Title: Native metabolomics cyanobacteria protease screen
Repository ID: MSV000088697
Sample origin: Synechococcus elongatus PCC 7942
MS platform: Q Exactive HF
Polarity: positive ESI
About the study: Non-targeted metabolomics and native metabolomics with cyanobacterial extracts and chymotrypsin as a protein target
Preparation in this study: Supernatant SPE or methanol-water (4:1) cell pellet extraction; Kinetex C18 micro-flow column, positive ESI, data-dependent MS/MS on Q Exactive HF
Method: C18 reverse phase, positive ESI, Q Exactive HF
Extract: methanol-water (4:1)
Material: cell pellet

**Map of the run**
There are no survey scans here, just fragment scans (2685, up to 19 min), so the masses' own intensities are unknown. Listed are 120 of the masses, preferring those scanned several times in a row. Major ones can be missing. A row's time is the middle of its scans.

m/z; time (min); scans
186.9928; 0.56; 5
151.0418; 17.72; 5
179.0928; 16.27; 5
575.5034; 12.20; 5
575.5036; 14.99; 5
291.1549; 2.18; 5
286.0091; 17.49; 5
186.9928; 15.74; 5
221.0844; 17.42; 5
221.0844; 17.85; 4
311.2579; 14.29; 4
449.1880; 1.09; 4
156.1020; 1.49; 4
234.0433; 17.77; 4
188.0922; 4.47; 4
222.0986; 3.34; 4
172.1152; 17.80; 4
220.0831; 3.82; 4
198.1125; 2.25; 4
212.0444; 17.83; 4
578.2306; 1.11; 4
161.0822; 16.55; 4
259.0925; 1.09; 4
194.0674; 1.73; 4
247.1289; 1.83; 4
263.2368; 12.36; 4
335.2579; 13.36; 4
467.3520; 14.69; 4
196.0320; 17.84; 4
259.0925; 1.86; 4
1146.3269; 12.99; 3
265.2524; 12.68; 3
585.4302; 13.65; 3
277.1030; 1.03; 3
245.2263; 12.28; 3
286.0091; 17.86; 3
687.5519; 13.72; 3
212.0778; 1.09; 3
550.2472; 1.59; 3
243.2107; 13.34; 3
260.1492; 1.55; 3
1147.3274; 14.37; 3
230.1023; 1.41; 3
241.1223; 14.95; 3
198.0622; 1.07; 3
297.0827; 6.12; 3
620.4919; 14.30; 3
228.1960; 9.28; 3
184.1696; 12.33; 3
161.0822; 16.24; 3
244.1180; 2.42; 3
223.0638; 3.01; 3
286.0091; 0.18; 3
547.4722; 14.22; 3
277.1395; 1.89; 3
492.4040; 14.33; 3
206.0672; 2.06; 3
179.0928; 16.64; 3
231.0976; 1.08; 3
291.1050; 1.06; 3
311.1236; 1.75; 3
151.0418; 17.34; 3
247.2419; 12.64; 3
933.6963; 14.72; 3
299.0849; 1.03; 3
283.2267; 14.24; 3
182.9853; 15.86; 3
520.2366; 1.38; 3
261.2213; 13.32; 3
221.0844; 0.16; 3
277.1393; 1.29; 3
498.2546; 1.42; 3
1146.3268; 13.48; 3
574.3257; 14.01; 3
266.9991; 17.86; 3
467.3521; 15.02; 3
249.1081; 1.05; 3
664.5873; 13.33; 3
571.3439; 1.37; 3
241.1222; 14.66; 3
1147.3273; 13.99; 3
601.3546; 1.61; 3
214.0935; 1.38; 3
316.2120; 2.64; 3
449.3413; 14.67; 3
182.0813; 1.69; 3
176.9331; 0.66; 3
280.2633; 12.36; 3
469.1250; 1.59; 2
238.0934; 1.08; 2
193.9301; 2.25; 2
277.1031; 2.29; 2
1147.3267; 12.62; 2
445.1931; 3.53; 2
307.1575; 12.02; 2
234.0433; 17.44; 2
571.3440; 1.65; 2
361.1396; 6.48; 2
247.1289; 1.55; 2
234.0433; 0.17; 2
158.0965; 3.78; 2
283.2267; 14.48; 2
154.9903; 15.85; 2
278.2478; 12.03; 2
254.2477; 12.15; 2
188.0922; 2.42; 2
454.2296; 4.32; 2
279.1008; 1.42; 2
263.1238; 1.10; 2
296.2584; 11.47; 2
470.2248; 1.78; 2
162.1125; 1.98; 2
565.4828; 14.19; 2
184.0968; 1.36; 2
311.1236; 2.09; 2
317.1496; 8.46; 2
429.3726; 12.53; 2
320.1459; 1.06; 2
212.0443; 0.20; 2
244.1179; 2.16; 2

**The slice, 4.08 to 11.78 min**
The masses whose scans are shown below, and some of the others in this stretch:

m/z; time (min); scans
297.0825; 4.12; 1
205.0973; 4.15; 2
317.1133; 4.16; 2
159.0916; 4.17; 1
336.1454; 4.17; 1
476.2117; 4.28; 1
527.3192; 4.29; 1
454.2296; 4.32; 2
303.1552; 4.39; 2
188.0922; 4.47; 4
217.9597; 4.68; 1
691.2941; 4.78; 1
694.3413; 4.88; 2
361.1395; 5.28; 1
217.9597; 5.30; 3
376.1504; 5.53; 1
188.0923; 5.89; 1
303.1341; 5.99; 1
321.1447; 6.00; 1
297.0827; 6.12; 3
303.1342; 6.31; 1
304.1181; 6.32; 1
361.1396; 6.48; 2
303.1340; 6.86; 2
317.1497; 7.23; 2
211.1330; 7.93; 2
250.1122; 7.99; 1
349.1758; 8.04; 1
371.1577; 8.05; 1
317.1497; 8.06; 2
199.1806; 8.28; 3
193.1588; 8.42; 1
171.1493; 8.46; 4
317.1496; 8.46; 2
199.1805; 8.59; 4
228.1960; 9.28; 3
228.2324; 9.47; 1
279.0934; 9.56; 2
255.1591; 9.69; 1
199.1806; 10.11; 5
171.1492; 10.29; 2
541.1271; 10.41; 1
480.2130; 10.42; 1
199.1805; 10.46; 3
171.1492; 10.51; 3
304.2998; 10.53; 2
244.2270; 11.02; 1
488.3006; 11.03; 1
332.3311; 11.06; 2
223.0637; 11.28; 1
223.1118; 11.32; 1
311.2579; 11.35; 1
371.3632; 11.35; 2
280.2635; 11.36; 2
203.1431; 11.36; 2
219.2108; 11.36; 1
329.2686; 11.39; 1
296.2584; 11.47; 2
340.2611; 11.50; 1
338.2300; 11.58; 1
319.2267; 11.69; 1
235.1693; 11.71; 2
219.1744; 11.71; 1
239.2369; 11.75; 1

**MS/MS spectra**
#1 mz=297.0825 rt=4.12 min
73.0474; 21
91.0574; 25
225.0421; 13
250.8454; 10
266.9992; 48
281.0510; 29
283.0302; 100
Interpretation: Reads as iron adduct ion (FeC10H25O4S+). Estimated probability 0.68.

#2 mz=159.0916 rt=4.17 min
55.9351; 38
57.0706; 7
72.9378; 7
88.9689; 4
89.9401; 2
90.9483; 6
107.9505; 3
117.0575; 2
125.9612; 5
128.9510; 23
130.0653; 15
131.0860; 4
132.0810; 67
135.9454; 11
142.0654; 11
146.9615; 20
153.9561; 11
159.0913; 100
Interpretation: Composition C10H11N2+; not identified further.

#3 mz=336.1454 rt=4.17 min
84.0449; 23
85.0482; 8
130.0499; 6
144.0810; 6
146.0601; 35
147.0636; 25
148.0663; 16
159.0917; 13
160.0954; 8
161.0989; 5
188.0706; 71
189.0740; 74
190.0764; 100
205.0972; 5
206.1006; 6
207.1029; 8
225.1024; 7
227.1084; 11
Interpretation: Fragments with one fitting formula: 159.0917 C10H11N2+, 144.0810 C10H10N+, 130.0499 C5H8NO3+, 84.0449 C4H6NO+.

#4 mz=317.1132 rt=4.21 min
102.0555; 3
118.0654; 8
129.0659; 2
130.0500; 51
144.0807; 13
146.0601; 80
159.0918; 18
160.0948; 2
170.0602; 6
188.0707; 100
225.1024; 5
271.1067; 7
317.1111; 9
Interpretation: Tentatively O=C(O)CCC(NC(Cc1c[nH]c2ccccc12)C(=O)O)C(=O)O (C16H18N2O6, [M+H-H2O]+). Estimated probability 0.54.
Peak formulas, by exact mass:
m/z 118.0654 C8H8N+
m/z 130.0500 C5H8NO3+
m/z 144.0807 C10H10N+
m/z 146.0601 C9H8NO+
m/z 159.0918 C10H11N2+
m/z 170.0602 C11H8NO+
m/z 188.0707 C11H10NO2+
m/z 225.1024 C14H13N2O+ loss of C2H4O4
m/z 317.1111 precursor
Candidates for C16H18N2O6 [M+H-H2O]+, with the chance of each:
O=C(O)CCC(NC(Cc1c[nH]c2ccccc12)C(=O)O)C(=O)O, p=0.54
O=C(CCC(O)C(=O)O)NC(Cc1c[nH]c2ccccc12)C(=O)O, p=0.09
none of these, p=0.37

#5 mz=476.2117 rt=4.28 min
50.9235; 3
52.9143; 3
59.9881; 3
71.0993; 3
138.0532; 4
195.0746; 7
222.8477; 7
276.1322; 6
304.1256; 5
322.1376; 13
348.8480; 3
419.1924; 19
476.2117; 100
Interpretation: Likely formula C20H31N5O7 ([M+Na]+, ion C20H31N5NaO7+).

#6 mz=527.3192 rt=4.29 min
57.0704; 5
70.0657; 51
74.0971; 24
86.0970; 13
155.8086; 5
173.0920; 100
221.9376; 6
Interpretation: Fragments with one fitting formula: 173.0920 C7H13N2O3+, 86.0970 C5H12N+, 74.0971 C4H12N+, 70.0657 C4H8N+.

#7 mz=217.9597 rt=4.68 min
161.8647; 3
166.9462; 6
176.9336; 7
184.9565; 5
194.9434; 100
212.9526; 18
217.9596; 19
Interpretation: Likely inorganic or metal-containing ion. Estimated probability 0.80.

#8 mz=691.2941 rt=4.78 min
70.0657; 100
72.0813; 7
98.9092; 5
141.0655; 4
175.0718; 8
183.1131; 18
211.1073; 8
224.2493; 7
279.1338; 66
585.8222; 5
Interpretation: Fragments with one fitting formula: 72.0813 C4H10N+, 70.0657 C4H8N+.

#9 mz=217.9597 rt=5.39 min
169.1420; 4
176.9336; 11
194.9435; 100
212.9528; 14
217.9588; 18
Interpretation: Likely inorganic or metal-containing ion. Estimated probability 0.80.

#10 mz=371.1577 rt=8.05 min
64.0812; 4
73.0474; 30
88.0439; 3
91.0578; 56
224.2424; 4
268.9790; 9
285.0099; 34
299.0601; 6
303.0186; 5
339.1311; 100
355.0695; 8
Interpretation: Composition C18H24N2NaO5+; not identified further. This ion alone may not settle the call. Much of the strong signal is not assigned to this ion.

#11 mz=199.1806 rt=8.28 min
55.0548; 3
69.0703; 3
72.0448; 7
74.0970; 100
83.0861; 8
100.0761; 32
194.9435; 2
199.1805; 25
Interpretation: Likely formula C11H22N2O ([M+H]+, ion C11H23N2O+). Estimated probability 0.96.
Peak formulas, by exact mass:
m/z 72.0448 C3H6NO+
m/z 74.0970 C4H12N+
m/z 83.0861 C6H11+
m/z 100.0761 C5H10NO+ loss of C6H13N
m/z 199.1805 precursor
Candidates for C11H22N2O [M+H]+, with the chance of each:
3-cyclohexyl-1,1-diethylurea, CCN(CC)C(=O)NC1CCCCC1, p=0.20
none of these, p=0.80

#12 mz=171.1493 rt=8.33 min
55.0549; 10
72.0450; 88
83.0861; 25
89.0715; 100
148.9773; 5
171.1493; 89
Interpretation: Likely formula C9H18N2O ([M+H]+, ion C9H19N2O+). Estimated probability 0.91.
Peak formulas, by exact mass:
m/z 55.0549 C4H7+
m/z 72.0450 C3H6NO+ loss of C6H13N
m/z 83.0861 C6H11+ loss of C3H8N2O
m/z 89.0715 C3H9N2O+ loss of C6H10
m/z 171.1493 precursor
Candidates for C9H18N2O [M+H]+, with the chance of each:
3-Cyclohexyl-1,1-dimethylurea, CN(C)C(=O)NC1CCCCC1, p=0.28
none of these, p=0.72

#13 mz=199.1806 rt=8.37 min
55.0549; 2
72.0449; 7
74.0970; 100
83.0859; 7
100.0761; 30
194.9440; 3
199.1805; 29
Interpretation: Likely formula C11H22N2O ([M+H]+, ion C11H23N2O+). Estimated probability 0.96.
Peak formulas, by exact mass:
m/z 72.0449 C3H6NO+
m/z 74.0970 C4H12N+
m/z 83.0859 C6H11+
m/z 100.0761 C5H10NO+ loss of C6H13N
m/z 199.1805 precursor
Candidates for C11H22N2O [M+H]+, with the chance of each:
3-cyclohexyl-1,1-diethylurea, CCN(CC)C(=O)NC1CCCCC1, p=0.20
none of these, p=0.80

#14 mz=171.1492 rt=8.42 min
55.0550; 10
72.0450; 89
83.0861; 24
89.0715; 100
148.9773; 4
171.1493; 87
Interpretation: Likely formula C9H18N2O ([M+H]+, ion C9H19N2O+). Estimated probability 0.91.
Peak formulas, by exact mass:
m/z 55.0550 C4H7+
m/z 72.0450 C3H6NO+ loss of C6H13N
m/z 83.0861 C6H11+ loss of C3H8N2O
m/z 89.0715 C3H9N2O+ loss of C6H10
m/z 171.1493 precursor
Candidates for C9H18N2O [M+H]+, with the chance of each:
3-Cyclohexyl-1,1-dimethylurea, CN(C)C(=O)NC1CCCCC1, p=0.28
none of these, p=0.72

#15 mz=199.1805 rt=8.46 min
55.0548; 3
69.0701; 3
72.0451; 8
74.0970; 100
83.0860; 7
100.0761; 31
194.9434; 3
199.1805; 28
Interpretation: Likely formula C11H22N2O ([M+H]+, ion C11H23N2O+). Estimated probability 0.96.
Peak formulas, by exact mass:
m/z 72.0451 C3H6NO+
m/z 74.0970 C4H12N+
m/z 83.0860 C6H11+
m/z 100.0761 C5H10NO+ loss of C6H13N
m/z 199.1805 precursor
Candidates for C11H22N2O [M+H]+, with the chance of each:
3-cyclohexyl-1,1-diethylurea, CCN(CC)C(=O)NC1CCCCC1, p=0.20
none of these, p=0.80

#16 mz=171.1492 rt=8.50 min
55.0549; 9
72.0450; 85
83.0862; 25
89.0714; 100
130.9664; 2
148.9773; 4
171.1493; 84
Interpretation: Likely formula C9H18N2O ([M+H]+, ion C9H19N2O+). Estimated probability 0.91.
Peak formulas, by exact mass:
m/z 55.0549 C4H7+
m/z 72.0450 C3H6NO+ loss of C6H13N
m/z 83.0862 C6H11+ loss of C3H8N2O
m/z 89.0714 C3H9N2O+ loss of C6H10
m/z 171.1493 precursor
Candidates for C9H18N2O [M+H]+, with the chance of each:
3-Cyclohexyl-1,1-dimethylurea, CN(C)C(=O)NC1CCCCC1, p=0.28
none of these, p=0.72

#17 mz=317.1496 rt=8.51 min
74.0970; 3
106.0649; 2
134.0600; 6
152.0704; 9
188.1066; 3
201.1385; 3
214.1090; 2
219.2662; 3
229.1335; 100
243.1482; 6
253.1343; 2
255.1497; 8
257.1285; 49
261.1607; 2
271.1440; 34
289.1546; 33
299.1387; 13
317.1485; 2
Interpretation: Likely formula C17H20N2O4 ([M+H]+, ion C17H21N2O4+). Estimated probability 0.86. Class: Tetrapyrroles and derivatives.
Peak formulas, by exact mass:
m/z 134.0600 C8H8NO+
m/z 152.0704 C8H10NO2+
m/z 229.1335 C14H17N2O+ loss of C3H4O3
m/z 255.1497 C16H19N2O+ loss of CH2O3
m/z 257.1285 C15H17N2O2+ loss of C2H4O2
m/z 271.1440 C16H19N2O2+ loss of CH2O2
m/z 289.1546 C16H21N2O3+ loss of CO
m/z 299.1387 C17H19N2O3+ loss of H2O
m/z 317.1485 precursor
Candidates for C17H20N2O4 [M+H]+, with the chance of each:
CCC1=C(C)C(=O)NC1=Cc1[nH]c(C=O)c(CCC(=O)O)c1C (in silico), p=0.11
CCC1=C(C)C(=Cc2[nH]c(C=O)c(CCC(=O)O)c2C)NC1=O (in silico), p=0.05
none of these, p=0.84

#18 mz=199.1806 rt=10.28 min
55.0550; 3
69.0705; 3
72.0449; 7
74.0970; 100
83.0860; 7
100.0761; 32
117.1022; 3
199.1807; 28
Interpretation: Likely formula C11H22N2O ([M+H]+, ion C11H23N2O+). Estimated probability 0.96. Class: Organic carbonic acids and derivatives.
Peak formulas, by exact mass:
m/z 72.0449 C3H6NO+
m/z 74.0970 C4H12N+
m/z 83.0860 C6H11+
m/z 100.0761 C5H10NO+ loss of C6H13N
m/z 199.1807 precursor
Candidates for C11H22N2O [M+H]+, with the chance of each:
3-cyclohexyl-1,1-diethylurea, CCN(CC)C(=O)NC1CCCCC1, p=0.20
none of these, p=0.80

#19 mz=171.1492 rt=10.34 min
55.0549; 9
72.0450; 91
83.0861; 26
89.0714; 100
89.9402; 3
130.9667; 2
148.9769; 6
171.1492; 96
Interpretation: Likely formula C9H18N2O ([M+H]+, ion C9H19N2O+). Estimated probability 0.91.
Peak formulas, by exact mass:
m/z 55.0549 C4H7+
m/z 72.0450 C3H6NO+ loss of C6H13N
m/z 83.0861 C6H11+ loss of C3H8N2O
m/z 89.0714 C3H9N2O+ loss of C6H10
m/z 171.1492 precursor
Candidates for C9H18N2O [M+H]+, with the chance of each:
3-Cyclohexyl-1,1-dimethylurea, CN(C)C(=O)NC1CCCCC1, p=0.28
none of these, p=0.72

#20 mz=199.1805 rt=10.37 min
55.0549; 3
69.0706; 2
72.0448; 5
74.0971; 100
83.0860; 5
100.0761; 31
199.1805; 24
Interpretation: Likely formula C11H22N2O ([M+H]+, ion C11H23N2O+). Estimated probability 0.96.
Peak formulas, by exact mass:
m/z 72.0448 C3H6NO+
m/z 74.0971 C4H12N+
m/z 83.0860 C6H11+
m/z 100.0761 C5H10NO+ loss of C6H13N
m/z 199.1805 precursor
Candidates for C11H22N2O [M+H]+, with the chance of each:
3-cyclohexyl-1,1-diethylurea, CCN(CC)C(=O)NC1CCCCC1, p=0.20
none of these, p=0.80

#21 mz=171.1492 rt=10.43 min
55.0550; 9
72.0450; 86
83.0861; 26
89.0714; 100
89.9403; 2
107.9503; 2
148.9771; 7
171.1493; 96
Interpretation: Likely formula C9H18N2O ([M+H]+, ion C9H19N2O+). Estimated probability 0.91.
Peak formulas, by exact mass:
m/z 55.0550 C4H7+
m/z 72.0450 C3H6NO+ loss of C6H13N
m/z 83.0861 C6H11+ loss of C3H8N2O
m/z 89.0714 C3H9N2O+ loss of C6H10
m/z 171.1493 precursor
Candidates for C9H18N2O [M+H]+, with the chance of each:
3-Cyclohexyl-1,1-dimethylurea, CN(C)C(=O)NC1CCCCC1, p=0.28
none of these, p=0.72

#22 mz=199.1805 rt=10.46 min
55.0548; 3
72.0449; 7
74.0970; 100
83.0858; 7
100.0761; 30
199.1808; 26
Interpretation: Likely formula C11H22N2O ([M+H]+, ion C11H23N2O+). Estimated probability 0.96. Class: Organic carbonic acids and derivatives.
Peak formulas, by exact mass:
m/z 72.0449 C3H6NO+
m/z 74.0970 C4H12N+
m/z 83.0858 C6H11+
m/z 100.0761 C5H10NO+ loss of C6H13N
m/z 199.1808 precursor
Candidates for C11H22N2O [M+H]+, with the chance of each:
3-cyclohexyl-1,1-diethylurea, CCN(CC)C(=O)NC1CCCCC1, p=0.20
none of these, p=0.80

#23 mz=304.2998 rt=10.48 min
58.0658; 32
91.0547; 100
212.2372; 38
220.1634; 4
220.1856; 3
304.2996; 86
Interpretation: [M]+ of C21H38N: Benzododecinium, CCCCCCCCCCCC[N+](C)(C)Cc1ccccc1, or an isomer much like it. Estimated probability 0.97. Class: Benzene and substituted derivatives.
Peak formulas, by exact mass:
m/z 58.0658 C3H8N+
m/z 91.0547 C7H7+
m/z 212.2372 C14H30N+ loss of C7H8
m/z 304.2996 precursor

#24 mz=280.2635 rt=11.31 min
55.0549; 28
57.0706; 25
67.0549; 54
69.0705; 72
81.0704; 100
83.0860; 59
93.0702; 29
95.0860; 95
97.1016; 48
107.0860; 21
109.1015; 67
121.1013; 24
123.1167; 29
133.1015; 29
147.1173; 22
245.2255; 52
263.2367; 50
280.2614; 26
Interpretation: A weak lead: FA 18:2 amide, C18H33NO, [M+H]+. Estimated probability 0.66.
Peak formulas, by exact mass:
m/z 55.0549 C4H7+
m/z 57.0706 C4H9+
m/z 67.0549 C5H7+
m/z 69.0705 C5H9+
m/z 81.0704 C6H9+
m/z 83.0860 C6H11+
m/z 93.0702 C7H9+
m/z 95.0860 C7H11+
m/z 97.1016 C7H13+
m/z 107.0860 C8H11+
m/z 109.1015 C8H13+
m/z 121.1013 C9H13+
m/z 123.1167 C9H15+
m/z 133.1015 C10H13+
m/z 147.1173 C11H15+
m/z 263.2367 C18H31O+ loss of NH3
m/z 280.2614 precursor

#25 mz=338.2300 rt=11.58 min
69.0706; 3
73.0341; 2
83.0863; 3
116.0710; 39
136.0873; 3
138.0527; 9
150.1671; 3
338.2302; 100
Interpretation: Fragments with one fitting formula: 136.0873 C7H10N3+, 116.0710 C5H10NO2+. Formula candidates: C15H28N7O2+ 0.17.

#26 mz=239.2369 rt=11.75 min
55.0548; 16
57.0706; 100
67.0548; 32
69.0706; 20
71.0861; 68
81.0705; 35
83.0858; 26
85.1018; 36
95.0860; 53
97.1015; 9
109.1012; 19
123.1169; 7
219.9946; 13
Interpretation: Composition C16H31O+; not identified further. Estimated probability 1.00.
Peak formulas, by exact mass:
m/z 55.0548 C4H7+
m/z 57.0706 C4H9+
m/z 67.0548 C5H7+
m/z 69.0706 C5H9+
m/z 71.0861 C5H11+
m/z 81.0705 C6H9+
m/z 83.0858 C6H11+
m/z 85.1018 C6H13+
m/z 95.0860 C7H11+
m/z 97.1015 C7H13+
m/z 109.1012 C8H13+
m/z 123.1169 C9H15+

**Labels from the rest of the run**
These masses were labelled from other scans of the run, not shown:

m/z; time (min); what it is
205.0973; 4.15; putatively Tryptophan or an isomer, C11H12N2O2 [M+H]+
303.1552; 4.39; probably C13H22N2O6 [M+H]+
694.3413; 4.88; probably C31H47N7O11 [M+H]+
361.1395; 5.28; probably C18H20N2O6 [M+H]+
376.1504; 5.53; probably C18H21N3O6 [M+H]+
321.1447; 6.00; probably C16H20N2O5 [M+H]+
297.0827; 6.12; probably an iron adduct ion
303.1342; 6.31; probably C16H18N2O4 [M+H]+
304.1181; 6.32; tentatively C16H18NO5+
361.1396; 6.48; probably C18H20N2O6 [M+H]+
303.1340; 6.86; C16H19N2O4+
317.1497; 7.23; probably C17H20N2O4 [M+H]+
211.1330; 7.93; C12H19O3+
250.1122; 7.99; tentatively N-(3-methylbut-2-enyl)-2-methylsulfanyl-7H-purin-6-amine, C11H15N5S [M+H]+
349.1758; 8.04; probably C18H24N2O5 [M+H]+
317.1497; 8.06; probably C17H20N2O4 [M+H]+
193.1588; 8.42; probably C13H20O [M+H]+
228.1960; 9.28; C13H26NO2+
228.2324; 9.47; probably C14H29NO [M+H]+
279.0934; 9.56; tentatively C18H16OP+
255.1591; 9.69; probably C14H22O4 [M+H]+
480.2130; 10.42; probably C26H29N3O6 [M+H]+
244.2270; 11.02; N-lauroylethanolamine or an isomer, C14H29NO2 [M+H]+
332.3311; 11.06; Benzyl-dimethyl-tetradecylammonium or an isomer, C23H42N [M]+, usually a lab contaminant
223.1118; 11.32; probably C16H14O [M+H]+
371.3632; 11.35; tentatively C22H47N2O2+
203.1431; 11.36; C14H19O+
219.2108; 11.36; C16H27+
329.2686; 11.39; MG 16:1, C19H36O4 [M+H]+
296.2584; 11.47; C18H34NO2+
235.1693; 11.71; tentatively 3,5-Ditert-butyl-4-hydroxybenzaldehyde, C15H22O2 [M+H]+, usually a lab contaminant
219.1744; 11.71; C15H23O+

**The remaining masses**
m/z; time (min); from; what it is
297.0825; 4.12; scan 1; probably an iron adduct ion
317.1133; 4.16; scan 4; tentatively O=C(O)CCC(NC(Cc1c[nH]c2ccccc12)C(=O)O)C(=O)O, C16H18N2O6 [M+H-H2O]+
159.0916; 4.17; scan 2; probably C10H11N2+
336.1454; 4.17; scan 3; unassigned
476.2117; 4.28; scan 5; probably C20H31N5O7 [M+Na]+
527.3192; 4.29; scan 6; unassigned
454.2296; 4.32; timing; probably [M+H]+ of the molecule that gives 476.2117 (C20H31N5O7)
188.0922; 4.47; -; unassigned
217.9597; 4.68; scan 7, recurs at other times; probably an inorganic or metal-containing ion (perhaps background, or a peak's tail)
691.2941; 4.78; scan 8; unassigned
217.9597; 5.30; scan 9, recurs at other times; probably an inorganic or metal-containing ion (perhaps background, or a peak's tail)
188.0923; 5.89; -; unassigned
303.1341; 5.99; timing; probably [M+H-H2O]+ of the molecule that gives 321.1447 (C16H20N2O5)
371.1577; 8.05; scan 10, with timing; probably [M+Na]+ of the molecule that gives 349.1758 (C18H24N2O5)
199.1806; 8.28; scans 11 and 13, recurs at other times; probably C11H22N2O [M+H]+ (perhaps background, or a peak's tail)
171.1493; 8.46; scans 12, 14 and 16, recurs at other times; probably C9H18N2O [M+H]+ (perhaps background, or a peak's tail)
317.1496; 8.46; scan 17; probably C17H20N2O4 [M+H]+
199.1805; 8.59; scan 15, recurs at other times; probably C11H22N2O [M+H]+ (perhaps background, or a peak's tail)
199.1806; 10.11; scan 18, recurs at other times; probably C11H22N2O [M+H]+ (perhaps background, or a peak's tail)
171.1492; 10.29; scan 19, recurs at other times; probably C9H18N2O [M+H]+ (perhaps background, or a peak's tail)
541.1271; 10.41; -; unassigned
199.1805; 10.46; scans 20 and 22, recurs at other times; probably C11H22N2O [M+H]+ (perhaps background, or a peak's tail)
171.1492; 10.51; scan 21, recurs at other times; probably C9H18N2O [M+H]+ (perhaps background, or a peak's tail)
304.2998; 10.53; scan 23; Benzododecinium or an isomer, C21H38N [M]+, usually a lab contaminant
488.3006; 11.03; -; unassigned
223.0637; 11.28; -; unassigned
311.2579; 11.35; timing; probably [M+H-H2O]+ of the molecule that gives 329.2686 (MG 16:1)
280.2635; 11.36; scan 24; tentatively FA 18:2 amide, C18H33NO [M+H]+
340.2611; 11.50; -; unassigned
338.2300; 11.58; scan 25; unassigned
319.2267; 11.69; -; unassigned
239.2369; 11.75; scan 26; C16H31O+

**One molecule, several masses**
- At 4.28 min, 2 masses probably come from one molecule, C20H31N5O7: 476.2117 [M+Na]+ and 454.2296 [M+H]+.
- At 6.00 min, 2 masses probably come from one molecule, C16H20N2O5: 321.1447 [M+H]+ and 303.1341 [M+H-H2O]+.
- At 8.04 min, 2 masses probably come from one molecule, C18H24N2O5: 349.1758 [M+H]+ and 371.1577 [M+Na]+.
- At 11.39 min, 2 masses probably come from one molecule, MG 16:1 (C19H36O4): 329.2686 [M+H]+ and 311.2579 [M+H-H2O]+.